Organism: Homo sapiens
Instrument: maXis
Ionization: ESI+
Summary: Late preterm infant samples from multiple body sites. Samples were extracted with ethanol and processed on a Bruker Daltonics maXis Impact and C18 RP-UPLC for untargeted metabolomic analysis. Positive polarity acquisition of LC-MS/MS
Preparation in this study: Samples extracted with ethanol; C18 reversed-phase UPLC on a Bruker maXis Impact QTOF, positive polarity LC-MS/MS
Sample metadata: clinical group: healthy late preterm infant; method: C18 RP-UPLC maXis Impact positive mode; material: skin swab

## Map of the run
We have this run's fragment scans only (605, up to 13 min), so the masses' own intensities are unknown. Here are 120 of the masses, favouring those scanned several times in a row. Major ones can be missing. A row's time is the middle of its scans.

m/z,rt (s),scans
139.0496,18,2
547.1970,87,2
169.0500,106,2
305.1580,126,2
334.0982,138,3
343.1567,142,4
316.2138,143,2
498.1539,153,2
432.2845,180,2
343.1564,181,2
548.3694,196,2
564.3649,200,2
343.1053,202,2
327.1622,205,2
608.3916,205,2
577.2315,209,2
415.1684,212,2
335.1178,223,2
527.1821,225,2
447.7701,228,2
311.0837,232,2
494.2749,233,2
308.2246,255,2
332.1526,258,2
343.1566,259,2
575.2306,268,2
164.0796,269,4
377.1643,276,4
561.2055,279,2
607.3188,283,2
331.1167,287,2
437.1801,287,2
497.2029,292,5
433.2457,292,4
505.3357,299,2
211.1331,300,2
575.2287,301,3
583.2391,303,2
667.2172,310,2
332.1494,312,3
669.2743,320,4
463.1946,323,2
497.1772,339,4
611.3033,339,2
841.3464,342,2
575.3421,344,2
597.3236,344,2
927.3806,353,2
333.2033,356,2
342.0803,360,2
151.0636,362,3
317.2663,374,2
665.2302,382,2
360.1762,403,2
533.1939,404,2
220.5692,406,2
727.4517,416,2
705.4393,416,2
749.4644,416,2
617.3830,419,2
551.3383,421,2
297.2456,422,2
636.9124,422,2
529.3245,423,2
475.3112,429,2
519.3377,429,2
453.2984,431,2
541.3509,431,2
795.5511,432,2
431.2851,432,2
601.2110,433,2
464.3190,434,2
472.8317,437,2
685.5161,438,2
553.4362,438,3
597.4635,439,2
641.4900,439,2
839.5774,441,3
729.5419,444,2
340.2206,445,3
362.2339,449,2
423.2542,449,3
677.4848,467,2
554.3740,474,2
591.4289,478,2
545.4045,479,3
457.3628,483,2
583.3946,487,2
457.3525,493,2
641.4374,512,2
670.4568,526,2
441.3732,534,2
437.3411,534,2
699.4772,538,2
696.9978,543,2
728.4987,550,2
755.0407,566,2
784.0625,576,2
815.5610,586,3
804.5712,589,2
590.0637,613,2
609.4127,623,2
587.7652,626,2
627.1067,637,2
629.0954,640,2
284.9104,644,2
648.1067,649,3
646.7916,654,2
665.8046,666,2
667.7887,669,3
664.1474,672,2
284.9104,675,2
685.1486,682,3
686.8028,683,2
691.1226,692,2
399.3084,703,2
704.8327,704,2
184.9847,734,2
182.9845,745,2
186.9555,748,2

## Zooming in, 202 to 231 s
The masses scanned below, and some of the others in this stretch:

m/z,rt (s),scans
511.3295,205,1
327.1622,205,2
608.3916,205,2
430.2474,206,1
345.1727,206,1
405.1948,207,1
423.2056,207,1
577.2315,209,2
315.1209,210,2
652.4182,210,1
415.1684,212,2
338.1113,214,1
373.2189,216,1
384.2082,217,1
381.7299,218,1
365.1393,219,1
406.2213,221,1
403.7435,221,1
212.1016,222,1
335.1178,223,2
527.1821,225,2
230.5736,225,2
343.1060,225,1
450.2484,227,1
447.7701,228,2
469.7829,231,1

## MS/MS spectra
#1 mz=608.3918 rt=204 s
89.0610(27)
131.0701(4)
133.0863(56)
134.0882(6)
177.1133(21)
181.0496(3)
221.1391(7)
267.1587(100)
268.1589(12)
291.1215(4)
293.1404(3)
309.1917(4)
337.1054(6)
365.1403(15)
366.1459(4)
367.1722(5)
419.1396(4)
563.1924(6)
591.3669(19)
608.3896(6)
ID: Tentatively HO-PEG13-OH, OCCOCCOCCOCCOCCOCCOCCOCCOCCOCCOCCOCCOCCO (C26H54O14, [M+NH4]+).
Assigned peaks:
  89.0610 C4H9O2+
  133.0863 C6H13O3+
  177.1133 C8H17O4+
  221.1391 C10H21O5+
  267.1587 C15H23O4+
  309.1917 C14H29O7+
  608.3896 C26H58NO14+ (precursor)
Possible structures for C26H54O14 [M+NH4]+ (probability):
  HO-PEG13-OH, OCCOCCOCCOCCOCCOCCOCCOCCOCCOCCOCCOCCOCCO, p=0.67
  not listed, p=0.33

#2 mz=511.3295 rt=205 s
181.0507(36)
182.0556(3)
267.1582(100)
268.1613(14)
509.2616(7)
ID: Ion formula C26H48NaO8+; adduct and structure open. This scan alone may not settle the call.
Assigned peaks:
  181.0507 C9H9O4+

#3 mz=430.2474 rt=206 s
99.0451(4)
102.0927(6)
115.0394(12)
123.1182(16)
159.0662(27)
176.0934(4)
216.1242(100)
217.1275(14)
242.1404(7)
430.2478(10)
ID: Likely COC(=O)CCC(=O)OCCN1C(C)(C)CC(OC(=O)CCC(=O)OC)CC1(C)C (C21H35NO8, [M+H]+).
Assigned peaks:
  99.0451 C5H7O2+
  102.0927 C5H12NO+
  115.0394 C5H7O3+ (*C(=O)CCC(=O)OC)
  123.1182 C9H15+
  159.0662 C7H11O4+ (*CCOC(=O)CCC(=O)OC)
  176.0934 C7H14NO4+
  216.1242 C10H18NO4+
  242.1404 C12H20NO4+ loss of C9H16O4
  430.2478 C21H36NO8+ (precursor)
Possible structures for C21H35NO8 [M+H]+ (probability):
  COC(=O)CCC(=O)OCCN1C(C)(C)CC(OC(=O)CCC(=O)OC)CC1(C)C, p=0.78
  not listed, p=0.22

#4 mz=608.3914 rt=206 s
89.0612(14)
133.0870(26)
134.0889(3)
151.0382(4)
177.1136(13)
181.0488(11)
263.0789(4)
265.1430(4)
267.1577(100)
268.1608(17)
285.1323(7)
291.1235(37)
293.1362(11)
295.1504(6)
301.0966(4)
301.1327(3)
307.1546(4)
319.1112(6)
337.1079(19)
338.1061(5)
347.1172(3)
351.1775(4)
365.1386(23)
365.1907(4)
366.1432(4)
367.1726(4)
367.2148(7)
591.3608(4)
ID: Tentatively HO-PEG13-OH, OCCOCCOCCOCCOCCOCCOCCOCCOCCOCCOCCOCCOCCO (C26H54O14, [M+NH4]+).
Assigned peaks:
  89.0612 C4H9O2+
  133.0870 C6H13O3+
  177.1136 C8H17O4+
  181.0488 C9H9O4+
  267.1577 C15H23O4+
  285.1323 C14H21O6+
  291.1235 C16H19O5+
  295.1504 C23H19+
  591.3608 C26H55O14+ loss of NH3
Possible structures for C26H54O14 [M+NH4]+ (probability):
  HO-PEG13-OH, OCCOCCOCCOCCOCCOCCOCCOCCOCCOCCOCCOCCOCCO, p=0.66
  not listed, p=0.34

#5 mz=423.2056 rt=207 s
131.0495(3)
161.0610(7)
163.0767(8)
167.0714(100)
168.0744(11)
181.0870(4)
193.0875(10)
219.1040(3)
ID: Tentatively 5,5'-Dimethoxysecoisolariciresinol, COc1cc(CC(CO)C(CO)Cc2cc(OC)c(O)c(OC)c2)cc(OC)c1O (C22H30O8, [M+H]+). This scan alone may not settle the call.
Assigned peaks:
  161.0610 C10H9O2+
  163.0767 C10H11O2+
  167.0714 C9H11O3+
  193.0875 C11H13O3+
Possible structures for C22H30O8 [M+H]+ (probability):
  5,5'-Dimethoxysecoisolariciresinol, COc1cc(CC(CO)C(CO)Cc2cc(OC)c(O)c(OC)c2)cc(OC)c1O, p=0.53
  COc1cc(CC(O)C(O)CC(O)CCc2cc(OC)c(O)c(OC)c2)ccc1O, p=0.03
  not listed, p=0.44

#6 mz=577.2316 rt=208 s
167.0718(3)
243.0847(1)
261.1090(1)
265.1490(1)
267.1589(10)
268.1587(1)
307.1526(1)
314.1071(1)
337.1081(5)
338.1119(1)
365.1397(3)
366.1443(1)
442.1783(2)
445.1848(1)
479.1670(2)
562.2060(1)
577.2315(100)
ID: Tentative composition C27H38NaO12+.
Assigned peaks:
  167.0718 C9H11O3+
  261.1090 C13H18NaO4+
  445.1848 C22H30NaO8+ loss of C5H8O4
  577.2315 C27H38NaO12+ (precursor)
Possible structures for C27H38O12 [M+Na]+ (probability):
  Ssioriside, COc1cc(CC(CO)C(COC2OCC(O)C(O)C2O)Cc2cc(OC)c(O)c(OC)c2)cc(OC)c1O, p=0.44
  not listed, p=0.56

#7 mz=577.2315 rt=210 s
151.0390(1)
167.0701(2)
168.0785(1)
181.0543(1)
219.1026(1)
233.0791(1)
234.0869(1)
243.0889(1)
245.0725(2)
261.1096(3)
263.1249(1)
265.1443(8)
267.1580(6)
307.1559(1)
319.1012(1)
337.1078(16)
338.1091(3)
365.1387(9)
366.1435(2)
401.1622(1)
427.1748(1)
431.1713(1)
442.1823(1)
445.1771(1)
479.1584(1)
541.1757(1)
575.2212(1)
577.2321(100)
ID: Likely formula C27H38O12 ([M+Na]+, ion C27H38NaO12+). This ion alone may not settle the call.
Assigned peaks:
  151.0390 C8H7O3+
  219.1026 C13H15O3+
  243.0889 C11H15O6+
  263.1249 C13H20NaO4+
  307.1559 C17H23O5+
  577.2321 C27H38NaO12+ (precursor)

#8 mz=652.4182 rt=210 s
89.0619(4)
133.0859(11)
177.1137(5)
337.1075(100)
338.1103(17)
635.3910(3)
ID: Tentative composition C28H62NO15+.

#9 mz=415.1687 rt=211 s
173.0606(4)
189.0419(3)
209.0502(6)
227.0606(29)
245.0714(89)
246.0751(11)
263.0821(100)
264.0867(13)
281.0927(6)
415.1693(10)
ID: Tentative formulas, best first: C22H27N2O4S+, score 0.47.

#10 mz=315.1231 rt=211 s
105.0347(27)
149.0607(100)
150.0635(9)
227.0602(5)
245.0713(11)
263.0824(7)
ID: Likely Diethylene glycol dibenzoate, O=C(OCCOCCOC(=O)c1ccccc1)c1ccccc1 (C18H18O5, [M+H]+). This scan alone may not settle the call.
Assigned peaks:
  105.0347 C7H5O+ benzoyl
  149.0607 C9H9O2+ (*CCOC(=O)c1ccccc1)
Possible structures for C18H18O5 [M+H]+ (probability):
  Diethylene glycol dibenzoate, O=C(OCCOCCOC(=O)c1ccccc1)c1ccccc1, p=0.83
  not listed, p=0.17

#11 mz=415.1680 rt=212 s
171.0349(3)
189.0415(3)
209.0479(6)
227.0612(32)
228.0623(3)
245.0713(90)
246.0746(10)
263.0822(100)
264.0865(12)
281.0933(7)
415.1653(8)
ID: Tentative composition C30H23O2+. May be an in-source fragment. Some main peaks are unassigned, so the spectrum may be mixed.

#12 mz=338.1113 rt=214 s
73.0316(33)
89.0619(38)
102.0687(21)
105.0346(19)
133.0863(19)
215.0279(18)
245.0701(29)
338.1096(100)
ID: Tentative composition C12H20NO10+. May be an in-source fragment.

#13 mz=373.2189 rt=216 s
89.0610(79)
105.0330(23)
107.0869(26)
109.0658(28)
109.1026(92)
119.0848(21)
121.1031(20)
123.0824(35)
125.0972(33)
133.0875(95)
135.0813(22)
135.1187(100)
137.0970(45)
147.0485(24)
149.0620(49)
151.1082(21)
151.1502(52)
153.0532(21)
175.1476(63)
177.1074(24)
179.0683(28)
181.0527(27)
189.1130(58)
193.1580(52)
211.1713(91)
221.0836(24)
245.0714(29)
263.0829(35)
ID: [M+H]+ of C19H32O7; a weak lead is CC1=C(CCC(C)OC2OC(CO)C(O)C(O)C2O)C(C)(C)CC(=O)C1 or something close to it. This scan alone may not settle the call.
Assigned peaks:
  89.0610 C4H9O2+
  105.0330 C7H5O+
  107.0869 C8H11+
  109.0658 C7H9O+
  109.1026 C8H13+
  119.0848 C9H11+
  121.1031 C9H13+
  123.0824 C8H11O+
  125.0972 C8H13O+
  133.0875 C6H13O3+
  135.0813 C9H11O+
  135.1187 C10H15+
  137.0970 C9H13O+
  151.1502 C11H19+
  153.0532 C8H9O3+
  175.1476 C13H19+ loss of C6H14O7
  189.1130 C9H17O4+ loss of C10H16O3
  193.1580 C13H21O+ loss of C6H12O6
  211.1713 C13H23O2+ loss of C6H10O5
Possible structures for C19H32O7 [M+H]+ (probability):
  CC1=C(CCC(C)OC2OC(CO)C(O)C(O)C2O)C(C)(C)CC(=O)C1, p=0.45
  not listed, p=0.55

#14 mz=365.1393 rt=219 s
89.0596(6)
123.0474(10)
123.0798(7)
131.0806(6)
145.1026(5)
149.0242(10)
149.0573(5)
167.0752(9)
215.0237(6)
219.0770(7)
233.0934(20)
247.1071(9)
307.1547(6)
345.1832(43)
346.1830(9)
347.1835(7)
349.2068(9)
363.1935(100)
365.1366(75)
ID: Tentative composition C20H22NaO5+. This scan alone may not settle the call.

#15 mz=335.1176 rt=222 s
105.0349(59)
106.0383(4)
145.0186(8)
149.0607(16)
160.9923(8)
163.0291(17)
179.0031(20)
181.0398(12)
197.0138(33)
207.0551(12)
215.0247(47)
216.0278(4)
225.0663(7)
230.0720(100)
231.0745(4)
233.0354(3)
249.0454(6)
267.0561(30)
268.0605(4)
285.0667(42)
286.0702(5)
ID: Tentative formulas, best first: C15H19N4O3S+, score 0.46. Precursor loses C5H8 to 267.0561.

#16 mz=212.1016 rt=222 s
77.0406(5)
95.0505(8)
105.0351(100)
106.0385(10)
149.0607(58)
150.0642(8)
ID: Tentatively 2-(2-Hydroxyethoxy)ethyl benzoate, O=C(OCCOCCO)c1ccccc1 (C11H14O4, [M+H]+). The selected precursor is its M+1 isotope peak.

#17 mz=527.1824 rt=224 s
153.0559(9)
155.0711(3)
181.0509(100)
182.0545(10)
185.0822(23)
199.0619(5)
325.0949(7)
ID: [M+H]+ of C24H30O13; a weak lead is COc1cc(C(=O)OCC2OC(Oc3cc(OC)c(OC)c(OC)c3)C(O)C(O)C2O)cc(OC)c1O or something close to it.
Assigned peaks:
  153.0559 C8H9O3+
  181.0509 C9H9O4+
  185.0822 C9H13O4+
  199.0619 C9H11O5+
  325.0949 C15H17O8+
Possible structures for C24H30O13 [M+H]+ (probability):
  COc1cc(C(=O)OCC2OC(Oc3cc(OC)c(OC)c(OC)c3)C(O)C(O)C2O)cc(OC)c1O, p=0.12
  COc1cc(OC)c(OC2OC(COC(=O)c3cc(OC)c(O)c(OC)c3)C(O)C(O)C2O)c(OC)c1 (in silico), p=0.04
  not listed, p=0.84

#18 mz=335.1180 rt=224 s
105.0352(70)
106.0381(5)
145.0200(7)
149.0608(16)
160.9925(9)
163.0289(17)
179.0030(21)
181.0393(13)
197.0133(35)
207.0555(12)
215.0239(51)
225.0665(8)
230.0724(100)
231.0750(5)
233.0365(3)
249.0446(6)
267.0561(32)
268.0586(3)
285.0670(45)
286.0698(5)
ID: Reads as metal adduct ion.

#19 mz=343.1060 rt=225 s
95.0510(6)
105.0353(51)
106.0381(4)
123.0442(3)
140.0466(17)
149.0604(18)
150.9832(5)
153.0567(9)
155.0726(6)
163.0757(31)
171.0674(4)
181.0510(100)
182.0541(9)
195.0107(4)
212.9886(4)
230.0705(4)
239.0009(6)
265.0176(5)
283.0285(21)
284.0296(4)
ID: Likely formula C15H20O10 ([M+H-H2O]+, ion C15H19O9+). This scan alone may not settle the call.
Assigned peaks:
  95.0510 C6H7O+
  105.0353 C7H5O+
  149.0604 C9H9O2+ loss of C6H10O7
  153.0567 C8H9O3+ loss of C7H10O6
  163.0757 C10H11O2+ loss of C5H8O7
  181.0510 C9H9O4+ loss of C6H10O5
Possible structures for C15H20O10 [M+H-H2O]+ (probability):
  COc1cc(C(=O)OCC2OC(O)C(O)C(O)C2O)cc(OC)c1O, p=0.44
  Benzoic acid + 1O, 2MeO, O-Hex, COc1cc(C(=O)OC2OC(CO)C(O)C(O)C2O)cc(OC)c1O, p=0.07
  not listed, p=0.49

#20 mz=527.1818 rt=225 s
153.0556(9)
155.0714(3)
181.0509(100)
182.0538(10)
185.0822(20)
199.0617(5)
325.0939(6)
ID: [M+H]+ of C24H30O13; a weak lead is COc1cc(C(=O)OCC2OC(Oc3cc(OC)c(OC)c(OC)c3)C(O)C(O)C2O)cc(OC)c1O or something close to it. Likely class: Tannins.
Assigned peaks:
  153.0556 C8H9O3+
  181.0509 C9H9O4+
  185.0822 C9H13O4+
  199.0617 C9H11O5+
  325.0939 C15H17O8+
Possible structures for C24H30O13 [M+H]+ (probability):
  COc1cc(C(=O)OCC2OC(Oc3cc(OC)c(OC)c(OC)c3)C(O)C(O)C2O)cc(OC)c1O, p=0.12
  COc1cc(OC)c(OC2OC(COC(=O)c3cc(OC)c(O)c(OC)c3)C(O)C(O)C2O)c(OC)c1 (in silico), p=0.04
  not listed, p=0.84

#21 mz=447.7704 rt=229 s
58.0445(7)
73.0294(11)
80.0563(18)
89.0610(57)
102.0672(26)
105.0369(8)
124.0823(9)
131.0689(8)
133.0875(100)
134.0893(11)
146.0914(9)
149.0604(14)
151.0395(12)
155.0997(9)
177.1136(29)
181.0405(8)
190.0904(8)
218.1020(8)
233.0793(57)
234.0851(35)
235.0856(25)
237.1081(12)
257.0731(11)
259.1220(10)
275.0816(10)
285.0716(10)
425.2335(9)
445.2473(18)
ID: Low-mass fragments fit 89.0610 C4H9O2+, 73.0294 C3H5O2+. Often a marker: 89.0610 (polyethylene glycol unit); isomers are possible.

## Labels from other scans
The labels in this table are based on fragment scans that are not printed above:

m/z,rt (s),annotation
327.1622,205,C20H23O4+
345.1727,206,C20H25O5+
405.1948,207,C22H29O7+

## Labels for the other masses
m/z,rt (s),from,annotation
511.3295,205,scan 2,probably C26H48NaO8+
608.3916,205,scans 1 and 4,"tentatively HO-PEG13-OH, C26H54O14 [M+NH4]+, usually a lab contaminant"
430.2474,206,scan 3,"likely COC(=O)CCC(=O)OCCN1C(C)(C)CC(OC(=O)CCC(=O)OC)CC1(C)C, C21H35NO8 [M+H]+, usually a lab contaminant"
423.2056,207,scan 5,"tentatively 5,5'-Dimethoxysecoisolariciresinol, C22H30O8 [M+H]+"
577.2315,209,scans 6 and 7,probably C27H38O12 [M+Na]+
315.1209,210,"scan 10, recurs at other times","likely Diethylene glycol dibenzoate, C18H18O5 [M+H]+, usually a lab contaminant (perhaps background, or a peak's tail)"
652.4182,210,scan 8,tentatively C28H62NO15+
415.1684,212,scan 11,tentatively C30H23O2+ (the spectrum may be mixed)
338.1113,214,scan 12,tentatively C12H20NO10+
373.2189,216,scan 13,"tentatively CC1=C(CCC(C)OC2OC(CO)C(O)C(O)C2O)C(C)(C)CC(=O)C1 or an isomer, C19H32O7 [M+H]+"
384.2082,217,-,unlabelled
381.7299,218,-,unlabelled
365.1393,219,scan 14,tentatively C20H22NaO5+
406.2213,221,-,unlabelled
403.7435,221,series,"likely a PEG-type polymer or detergent, one of a series with steps of C2H4O"
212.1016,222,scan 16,perhaps an isotope peak of C11H15O4+
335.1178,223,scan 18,probably a metal adduct ion
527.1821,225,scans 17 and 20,"tentatively COc1cc(C(=O)OCC2OC(Oc3cc(OC)c(OC)c(OC)c3)C(O)C(O)C2O)cc(OC)c1O or an isomer, C24H30O13 [M+H]+"
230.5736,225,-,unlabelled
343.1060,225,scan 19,probably C15H20O10 [M+H-H2O]+
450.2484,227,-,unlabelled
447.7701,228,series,"likely a PEG-type polymer or detergent, one of a series with steps of C2H4O"
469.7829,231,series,"likely a PEG-type polymer or detergent, one of a series with steps of C2H4O"